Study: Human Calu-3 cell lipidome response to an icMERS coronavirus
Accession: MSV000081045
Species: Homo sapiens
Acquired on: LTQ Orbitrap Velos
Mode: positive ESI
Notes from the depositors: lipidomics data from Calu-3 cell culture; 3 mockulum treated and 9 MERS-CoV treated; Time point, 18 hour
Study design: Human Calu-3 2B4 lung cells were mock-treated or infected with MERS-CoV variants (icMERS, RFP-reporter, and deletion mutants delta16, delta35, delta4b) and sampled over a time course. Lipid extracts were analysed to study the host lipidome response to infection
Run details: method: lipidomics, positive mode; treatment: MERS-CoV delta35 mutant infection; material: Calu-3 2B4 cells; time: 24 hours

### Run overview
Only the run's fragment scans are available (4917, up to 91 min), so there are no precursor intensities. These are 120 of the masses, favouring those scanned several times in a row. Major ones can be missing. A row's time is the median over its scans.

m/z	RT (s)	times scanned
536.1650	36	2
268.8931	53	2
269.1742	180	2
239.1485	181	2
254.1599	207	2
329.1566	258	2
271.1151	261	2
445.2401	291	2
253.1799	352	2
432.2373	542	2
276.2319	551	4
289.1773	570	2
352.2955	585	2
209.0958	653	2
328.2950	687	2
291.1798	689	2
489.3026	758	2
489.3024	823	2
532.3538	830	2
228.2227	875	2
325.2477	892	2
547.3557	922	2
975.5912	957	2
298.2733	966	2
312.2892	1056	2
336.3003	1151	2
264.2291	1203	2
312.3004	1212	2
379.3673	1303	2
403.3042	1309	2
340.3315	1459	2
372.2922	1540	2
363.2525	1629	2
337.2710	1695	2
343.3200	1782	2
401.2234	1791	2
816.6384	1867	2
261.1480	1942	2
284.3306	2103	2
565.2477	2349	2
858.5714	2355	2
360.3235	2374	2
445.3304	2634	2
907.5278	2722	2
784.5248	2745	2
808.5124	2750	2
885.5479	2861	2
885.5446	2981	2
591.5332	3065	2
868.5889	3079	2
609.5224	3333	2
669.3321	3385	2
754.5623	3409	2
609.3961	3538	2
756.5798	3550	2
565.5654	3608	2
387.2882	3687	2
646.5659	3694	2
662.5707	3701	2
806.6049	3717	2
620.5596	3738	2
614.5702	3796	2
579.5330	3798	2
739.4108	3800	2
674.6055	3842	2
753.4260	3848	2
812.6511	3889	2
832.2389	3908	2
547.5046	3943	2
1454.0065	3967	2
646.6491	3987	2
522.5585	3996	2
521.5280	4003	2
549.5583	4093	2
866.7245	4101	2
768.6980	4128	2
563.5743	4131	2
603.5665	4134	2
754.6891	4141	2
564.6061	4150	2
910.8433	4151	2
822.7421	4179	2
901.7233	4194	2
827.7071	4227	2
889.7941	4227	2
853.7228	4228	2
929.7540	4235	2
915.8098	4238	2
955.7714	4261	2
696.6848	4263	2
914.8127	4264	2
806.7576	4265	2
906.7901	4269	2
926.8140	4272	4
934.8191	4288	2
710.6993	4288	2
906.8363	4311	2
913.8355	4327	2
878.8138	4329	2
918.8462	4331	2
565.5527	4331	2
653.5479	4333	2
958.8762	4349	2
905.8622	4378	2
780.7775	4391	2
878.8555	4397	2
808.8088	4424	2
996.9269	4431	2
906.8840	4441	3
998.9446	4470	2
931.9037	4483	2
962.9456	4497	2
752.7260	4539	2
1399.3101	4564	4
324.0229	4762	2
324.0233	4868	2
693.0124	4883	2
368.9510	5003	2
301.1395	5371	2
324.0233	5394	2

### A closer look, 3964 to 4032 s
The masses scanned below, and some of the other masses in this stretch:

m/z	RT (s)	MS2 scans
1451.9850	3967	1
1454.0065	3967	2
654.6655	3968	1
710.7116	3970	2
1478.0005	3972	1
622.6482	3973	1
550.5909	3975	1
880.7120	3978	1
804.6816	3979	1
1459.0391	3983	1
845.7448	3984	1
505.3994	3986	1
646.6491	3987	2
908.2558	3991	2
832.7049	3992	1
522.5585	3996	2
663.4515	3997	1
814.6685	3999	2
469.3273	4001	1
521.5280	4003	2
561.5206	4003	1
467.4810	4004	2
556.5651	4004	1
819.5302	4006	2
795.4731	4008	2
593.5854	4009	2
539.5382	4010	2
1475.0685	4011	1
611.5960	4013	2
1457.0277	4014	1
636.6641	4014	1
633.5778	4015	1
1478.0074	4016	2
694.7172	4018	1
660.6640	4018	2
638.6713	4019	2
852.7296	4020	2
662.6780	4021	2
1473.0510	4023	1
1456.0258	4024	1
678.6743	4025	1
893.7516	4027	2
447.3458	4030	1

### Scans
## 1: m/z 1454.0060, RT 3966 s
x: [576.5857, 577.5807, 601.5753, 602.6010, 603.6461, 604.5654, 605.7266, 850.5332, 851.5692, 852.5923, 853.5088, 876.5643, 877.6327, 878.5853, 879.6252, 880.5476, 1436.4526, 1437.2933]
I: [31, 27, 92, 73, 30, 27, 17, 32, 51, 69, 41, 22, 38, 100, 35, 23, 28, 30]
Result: Tentative composition C81H147O17P2+. This ion alone may not settle the call. Much of the strong signal is not assigned to this ion.

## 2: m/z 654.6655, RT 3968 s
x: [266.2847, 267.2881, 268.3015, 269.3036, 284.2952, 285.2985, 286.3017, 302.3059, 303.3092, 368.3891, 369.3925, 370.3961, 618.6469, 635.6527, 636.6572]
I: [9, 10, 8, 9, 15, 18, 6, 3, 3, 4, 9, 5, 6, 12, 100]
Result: Tentative composition C42H86NO3+. The selected precursor is its M+2 isotope peak.

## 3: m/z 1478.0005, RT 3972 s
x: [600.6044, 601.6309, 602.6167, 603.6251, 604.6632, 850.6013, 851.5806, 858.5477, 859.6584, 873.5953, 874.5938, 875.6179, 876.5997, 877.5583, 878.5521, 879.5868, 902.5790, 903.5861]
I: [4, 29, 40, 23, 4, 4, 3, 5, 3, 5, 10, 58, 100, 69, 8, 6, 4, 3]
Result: Tentative composition C81H148NaO17P2+. This scan alone may not settle the call. Much of the strong signal is not assigned to this ion.

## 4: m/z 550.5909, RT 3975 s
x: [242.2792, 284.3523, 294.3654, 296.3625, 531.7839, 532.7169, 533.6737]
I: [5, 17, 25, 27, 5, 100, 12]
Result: Ion formula C37H76NO+; adduct and structure open. This scan alone may not settle the call.

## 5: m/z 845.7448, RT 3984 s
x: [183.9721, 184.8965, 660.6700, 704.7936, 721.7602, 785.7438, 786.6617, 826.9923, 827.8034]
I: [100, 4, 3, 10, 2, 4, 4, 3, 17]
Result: Tentative composition C49H102N2O6P+. This scan alone may not settle the call.

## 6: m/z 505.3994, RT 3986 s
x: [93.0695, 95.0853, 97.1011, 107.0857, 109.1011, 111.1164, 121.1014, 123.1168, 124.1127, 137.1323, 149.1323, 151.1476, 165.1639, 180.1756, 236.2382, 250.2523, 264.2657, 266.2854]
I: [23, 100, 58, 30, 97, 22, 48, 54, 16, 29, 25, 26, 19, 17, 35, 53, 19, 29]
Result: Ranked ion formulas (unconfirmed): C30H53N2O4+ 0.65. If right, neutral C30H52N2O4, [M+H]+. If C30H53N2O4+: assigned product ions: 266.2854 C18H36N+, 250.2523 C17H32N+, 236.2382 C16H30N+, 180.1756 C12H22N+, 165.1639 C12H21+, 151.1476 C11H19+, 149.1323 C11H17+, 137.1323 C10H17+, 124.1127 C8H14N+, 123.1168 C9H15+, 121.1014 C9H13+, 111.1164 C8H15+, 109.1011 C8H13+, 107.0857 C8H11+, 97.1011 C7H13+, 95.0853 C7H11+, 93.0695 C7H9+. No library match.

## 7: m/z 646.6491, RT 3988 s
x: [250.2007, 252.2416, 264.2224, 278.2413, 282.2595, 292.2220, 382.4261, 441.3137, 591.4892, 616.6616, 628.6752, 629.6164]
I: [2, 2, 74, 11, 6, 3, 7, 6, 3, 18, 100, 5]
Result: Ion formula C43H84NO2+; adduct and structure open. This scan alone may not settle the call. Much of the strong signal is not assigned to this ion.

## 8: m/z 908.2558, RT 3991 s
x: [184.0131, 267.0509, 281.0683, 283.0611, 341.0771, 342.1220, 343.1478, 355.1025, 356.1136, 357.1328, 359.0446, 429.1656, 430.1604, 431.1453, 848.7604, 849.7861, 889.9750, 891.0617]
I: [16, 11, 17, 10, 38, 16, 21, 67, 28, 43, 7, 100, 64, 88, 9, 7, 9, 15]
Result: Likely siloxane background ion. This scan alone may not settle the call. (p = 0.93)

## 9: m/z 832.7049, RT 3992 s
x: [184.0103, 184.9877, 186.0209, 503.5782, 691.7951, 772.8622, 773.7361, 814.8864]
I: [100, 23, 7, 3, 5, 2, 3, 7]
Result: Tentative composition C48H97NO7P+. The selected precursor is its M+2 isotope peak.

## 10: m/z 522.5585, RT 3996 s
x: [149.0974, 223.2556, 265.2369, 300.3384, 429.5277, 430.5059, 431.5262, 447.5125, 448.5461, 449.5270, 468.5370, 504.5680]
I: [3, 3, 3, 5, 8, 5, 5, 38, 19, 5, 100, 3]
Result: Likely inorganic or metal-containing ion. (p = 0.65)

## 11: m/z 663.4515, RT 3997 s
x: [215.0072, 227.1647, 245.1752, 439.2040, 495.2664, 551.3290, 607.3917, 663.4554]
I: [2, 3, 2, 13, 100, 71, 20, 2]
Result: [M+H]+ of C42H63O4P; probably Tris(2,4-di-tert-butylphenyl)phosphate, CC(C)(C)c1ccc(OP(=O)(Oc2ccc(C(C)(C)C)cc2C(C)(C)C)Oc2ccc(C(C)(C)C)cc2C(C)(C)C)c(C(C)(C)C)c1 or a near isomer. (p = 0.75).
Ranked candidates for C42H63O4P [M+H]+:
40% Tris(2,4-di-tert-butylphenyl)phosphate, CC(C)(C)c1ccc(OP(=O)(Oc2ccc(C(C)(C)C)cc2C(C)(C)C)Oc2ccc(C(C)(C)C)cc2C(C)(C)C)c(C(C)(C)C)c1
4% tris(3,5-ditert-butylphenyl) phosphate, CC(C)(C)c1cc(OP(=O)(Oc2cc(C(C)(C)C)cc(C(C)(C)C)c2)Oc2cc(C(C)(C)C)cc(C(C)(C)C)c2)cc(C(C)(C)C)c1
56% other
Assigned peaks:
439.2040: C26H32O4P+
495.2664: C30H40O4P+ (C12H24 lost)
551.3290: C34H48O4P+ (C8H16 lost)
607.3917: C38H56O4P+ (C4H8 lost)
663.4554: C42H64O4P+ (precursor)

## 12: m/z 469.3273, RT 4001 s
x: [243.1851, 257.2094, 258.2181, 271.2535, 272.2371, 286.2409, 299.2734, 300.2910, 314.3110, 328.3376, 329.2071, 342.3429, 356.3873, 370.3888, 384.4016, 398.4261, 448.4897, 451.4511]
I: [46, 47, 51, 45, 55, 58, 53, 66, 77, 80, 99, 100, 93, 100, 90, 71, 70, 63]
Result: Tentative composition C28H46NaO4+. This ion alone may not settle the call.

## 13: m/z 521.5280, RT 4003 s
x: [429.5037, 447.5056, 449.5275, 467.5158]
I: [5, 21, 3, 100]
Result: Likely inorganic or metal-containing ion. This scan alone may not settle the call. (p = 0.78)

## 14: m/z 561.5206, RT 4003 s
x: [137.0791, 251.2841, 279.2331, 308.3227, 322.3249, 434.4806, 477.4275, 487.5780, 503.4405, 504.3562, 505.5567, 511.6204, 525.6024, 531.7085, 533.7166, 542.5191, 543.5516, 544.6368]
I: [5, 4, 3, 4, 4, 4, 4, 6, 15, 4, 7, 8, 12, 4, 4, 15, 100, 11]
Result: Tentative composition C35H70NaO3+. This ion alone may not settle the call.

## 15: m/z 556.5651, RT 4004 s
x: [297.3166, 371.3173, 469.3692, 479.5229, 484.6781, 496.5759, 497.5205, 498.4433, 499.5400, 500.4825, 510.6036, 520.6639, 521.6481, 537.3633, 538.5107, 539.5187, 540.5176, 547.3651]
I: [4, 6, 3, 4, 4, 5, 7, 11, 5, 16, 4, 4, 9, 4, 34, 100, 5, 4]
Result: Tentative composition C35H74NO3+. Much of the strong signal is not assigned to this ion.

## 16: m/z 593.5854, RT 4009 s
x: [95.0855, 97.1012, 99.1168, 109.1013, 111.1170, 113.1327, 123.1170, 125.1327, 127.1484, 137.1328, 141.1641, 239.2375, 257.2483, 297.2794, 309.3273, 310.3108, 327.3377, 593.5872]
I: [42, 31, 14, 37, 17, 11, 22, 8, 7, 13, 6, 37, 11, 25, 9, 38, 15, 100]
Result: Tentative composition C39H77O3+. This scan alone may not settle the call. (p = 0.71).
Assigned peaks:
95.0855: C7H11+
97.1012: C7H13+
99.1168: C7H15+
109.1013: C8H13+
111.1170: C8H15+
113.1327: C8H17+
123.1170: C9H15+
125.1327: C9H17+
127.1484: C9H19+
137.1328: C10H17+
141.1641: C10H21+
239.2375: C16H31O+
257.2483: C16H33O2+
297.2794: C19H37O2+
593.5872: C39H77O3+ (precursor)

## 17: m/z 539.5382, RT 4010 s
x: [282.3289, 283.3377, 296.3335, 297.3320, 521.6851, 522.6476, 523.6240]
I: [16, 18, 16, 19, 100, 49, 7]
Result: Tentative composition C35H71O3+. This ion alone may not settle the call.

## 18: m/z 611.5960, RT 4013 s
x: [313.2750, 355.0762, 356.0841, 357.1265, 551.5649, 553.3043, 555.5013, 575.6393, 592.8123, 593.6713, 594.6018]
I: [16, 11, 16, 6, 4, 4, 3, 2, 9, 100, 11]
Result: Ion formula C39H79O4+; adduct and structure open. This scan alone may not settle the call.

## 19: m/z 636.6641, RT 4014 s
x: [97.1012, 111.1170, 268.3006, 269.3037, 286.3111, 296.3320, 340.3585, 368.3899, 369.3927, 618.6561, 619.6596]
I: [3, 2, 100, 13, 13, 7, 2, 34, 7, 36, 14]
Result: Tentatively N-[(2S,3R)-3-hydroxyoctadecan-2-yl]tetracosanamide, CCCCCCCCCCCCCCCCCCCCCCCC(=O)NC(C)C(O)CCCCCCCCCCCCCCC or a related isomer (C42H85NO2, [M+H]+). (p = 0.51).
Assigned peaks:
268.3006: C18H38N+
286.3111: C18H40NO+
296.3320: C20H42N+
368.3899: C24H50NO+
618.6561: C42H84NO+ (H2O lost)

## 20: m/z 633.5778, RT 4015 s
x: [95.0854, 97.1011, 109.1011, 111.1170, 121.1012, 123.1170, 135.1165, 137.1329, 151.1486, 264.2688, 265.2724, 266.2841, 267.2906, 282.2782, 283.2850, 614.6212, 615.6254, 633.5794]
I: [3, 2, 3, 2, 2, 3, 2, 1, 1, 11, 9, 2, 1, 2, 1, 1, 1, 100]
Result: Tentative composition C39H78NaO4+. This ion alone may not settle the call.

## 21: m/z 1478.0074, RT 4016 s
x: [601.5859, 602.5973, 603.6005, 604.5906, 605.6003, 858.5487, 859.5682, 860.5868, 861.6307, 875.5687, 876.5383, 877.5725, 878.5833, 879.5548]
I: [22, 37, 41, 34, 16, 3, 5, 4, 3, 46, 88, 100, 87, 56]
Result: Tentative composition C81H148NaO17P2+. This scan alone may not settle the call. Much of the strong signal is not assigned to this ion.

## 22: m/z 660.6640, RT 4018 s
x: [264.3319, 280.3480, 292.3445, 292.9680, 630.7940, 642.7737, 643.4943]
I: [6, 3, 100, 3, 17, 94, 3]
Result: Tentative composition C44H86NO2+. This scan alone may not settle the call. Much of the strong signal is not assigned to this ion.

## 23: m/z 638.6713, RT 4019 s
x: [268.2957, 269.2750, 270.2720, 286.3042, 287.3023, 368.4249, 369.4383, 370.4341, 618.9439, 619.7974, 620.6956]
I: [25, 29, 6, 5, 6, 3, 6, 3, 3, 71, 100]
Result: Tentative composition C42H86NO2+. The selected precursor is its M+2 isotope peak.

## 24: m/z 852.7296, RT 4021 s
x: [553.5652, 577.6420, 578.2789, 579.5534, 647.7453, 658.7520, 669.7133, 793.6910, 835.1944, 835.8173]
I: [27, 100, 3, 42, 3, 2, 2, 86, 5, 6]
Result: Tentative composition C51H98NO8+. This scan alone may not settle the call.

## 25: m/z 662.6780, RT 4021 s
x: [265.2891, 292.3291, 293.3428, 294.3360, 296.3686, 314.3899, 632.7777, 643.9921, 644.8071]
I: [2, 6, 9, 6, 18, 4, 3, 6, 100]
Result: Ion formula C44H88NO2+; adduct and structure open. This scan alone may not settle the call. Much of the strong signal is not assigned to this ion.

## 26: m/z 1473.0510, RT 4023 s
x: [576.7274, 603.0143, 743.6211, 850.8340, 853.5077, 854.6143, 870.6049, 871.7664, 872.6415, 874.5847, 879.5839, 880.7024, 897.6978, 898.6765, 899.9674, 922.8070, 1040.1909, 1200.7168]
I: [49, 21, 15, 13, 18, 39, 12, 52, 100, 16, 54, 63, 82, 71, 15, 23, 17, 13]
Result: Tentative composition C81H152NO17P2+. This scan alone may not settle the call. Much of the strong signal is not assigned to this ion.

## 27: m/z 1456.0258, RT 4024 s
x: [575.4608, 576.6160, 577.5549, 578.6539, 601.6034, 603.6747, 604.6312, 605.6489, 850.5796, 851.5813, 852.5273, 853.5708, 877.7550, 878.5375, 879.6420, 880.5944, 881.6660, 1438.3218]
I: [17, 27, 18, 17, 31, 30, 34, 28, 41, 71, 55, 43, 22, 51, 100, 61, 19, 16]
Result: Tentative composition C81H149O17P2+. This ion alone may not settle the call. Much of the strong signal is not assigned to this ion.

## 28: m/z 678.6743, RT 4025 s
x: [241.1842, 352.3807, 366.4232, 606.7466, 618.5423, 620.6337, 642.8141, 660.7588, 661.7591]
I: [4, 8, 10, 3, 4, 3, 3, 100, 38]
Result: Ion formula C44H88NO3+; adduct and structure open. This scan alone may not settle the call.

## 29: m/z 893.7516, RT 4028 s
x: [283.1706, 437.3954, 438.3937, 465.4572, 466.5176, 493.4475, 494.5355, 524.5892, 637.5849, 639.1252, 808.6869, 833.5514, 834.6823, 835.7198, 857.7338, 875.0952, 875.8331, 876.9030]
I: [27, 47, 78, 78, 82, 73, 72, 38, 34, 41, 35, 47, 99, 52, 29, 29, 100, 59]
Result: Mass differences fit 2 H2O to 857.7338, C3H9N to 834.6823. No formula scored well. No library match.

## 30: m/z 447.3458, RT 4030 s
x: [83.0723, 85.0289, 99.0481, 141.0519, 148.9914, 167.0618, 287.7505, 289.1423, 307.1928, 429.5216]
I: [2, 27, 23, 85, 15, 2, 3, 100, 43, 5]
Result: Tentative composition C28H47O4+. This scan alone may not settle the call. Much of the strong signal is not assigned to this ion.

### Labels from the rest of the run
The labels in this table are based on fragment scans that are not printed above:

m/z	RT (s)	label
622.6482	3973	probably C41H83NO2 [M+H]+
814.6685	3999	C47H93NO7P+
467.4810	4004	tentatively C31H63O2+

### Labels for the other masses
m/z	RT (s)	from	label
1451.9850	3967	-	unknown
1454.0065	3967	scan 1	tentatively C81H147O17P2+ (the spectrum may be mixed)
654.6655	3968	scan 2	perhaps an isotope peak of C42H86NO3+
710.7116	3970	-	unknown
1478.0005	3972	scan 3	tentatively C81H148NaO17P2+ (the spectrum may be mixed)
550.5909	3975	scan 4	probably C37H76NO+
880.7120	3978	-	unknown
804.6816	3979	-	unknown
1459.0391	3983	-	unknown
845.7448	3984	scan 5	tentatively C49H102N2O6P+
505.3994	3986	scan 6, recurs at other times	unknown (perhaps background, or a peak's tail)
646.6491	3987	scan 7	probably C43H84NO2+ (the spectrum may be mixed)
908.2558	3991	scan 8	probably a siloxane background ion
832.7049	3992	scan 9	perhaps an isotope peak of C48H97NO7P+
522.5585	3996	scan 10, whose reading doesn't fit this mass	unknown
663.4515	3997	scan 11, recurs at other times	likely Tris(2,4-di-tert-butylphenyl)phosphate or an isomer, C42H63O4P [M+H]+, usually a lab contaminant (perhaps background, or a peak's tail)
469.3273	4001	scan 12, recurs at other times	tentatively C28H46NaO4+ (perhaps background, or a peak's tail)
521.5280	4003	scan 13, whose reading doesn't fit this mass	unknown
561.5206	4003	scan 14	tentatively C35H70NaO3+
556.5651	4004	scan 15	tentatively C35H74NO3+ (the spectrum may be mixed)
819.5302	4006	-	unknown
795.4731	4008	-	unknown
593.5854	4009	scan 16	tentatively C39H77O3+
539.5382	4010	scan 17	tentatively C35H71O3+
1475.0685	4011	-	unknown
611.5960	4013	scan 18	probably C39H79O4+
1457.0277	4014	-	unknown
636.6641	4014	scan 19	tentatively N-[(2S,3R)-3-hydroxyoctadecan-2-yl]tetracosanamide or an isomer, C42H85NO2 [M+H]+
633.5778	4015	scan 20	tentatively C39H78NaO4+
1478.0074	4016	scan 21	tentatively C81H148NaO17P2+ (the spectrum may be mixed)
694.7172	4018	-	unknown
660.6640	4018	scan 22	tentatively C44H86NO2+ (the spectrum may be mixed)
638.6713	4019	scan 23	perhaps an isotope peak of C42H86NO2+
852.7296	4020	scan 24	tentatively C51H98NO8+
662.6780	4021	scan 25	probably C44H88NO2+ (the spectrum may be mixed)
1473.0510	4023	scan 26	tentatively C81H152NO17P2+ (the spectrum may be mixed)
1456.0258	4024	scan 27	tentatively C81H149O17P2+ (the spectrum may be mixed)
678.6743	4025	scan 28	probably C44H88NO3+
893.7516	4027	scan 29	unknown
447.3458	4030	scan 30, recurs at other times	tentatively C28H47O4+ (the spectrum may be mixed) (perhaps background, or a peak's tail)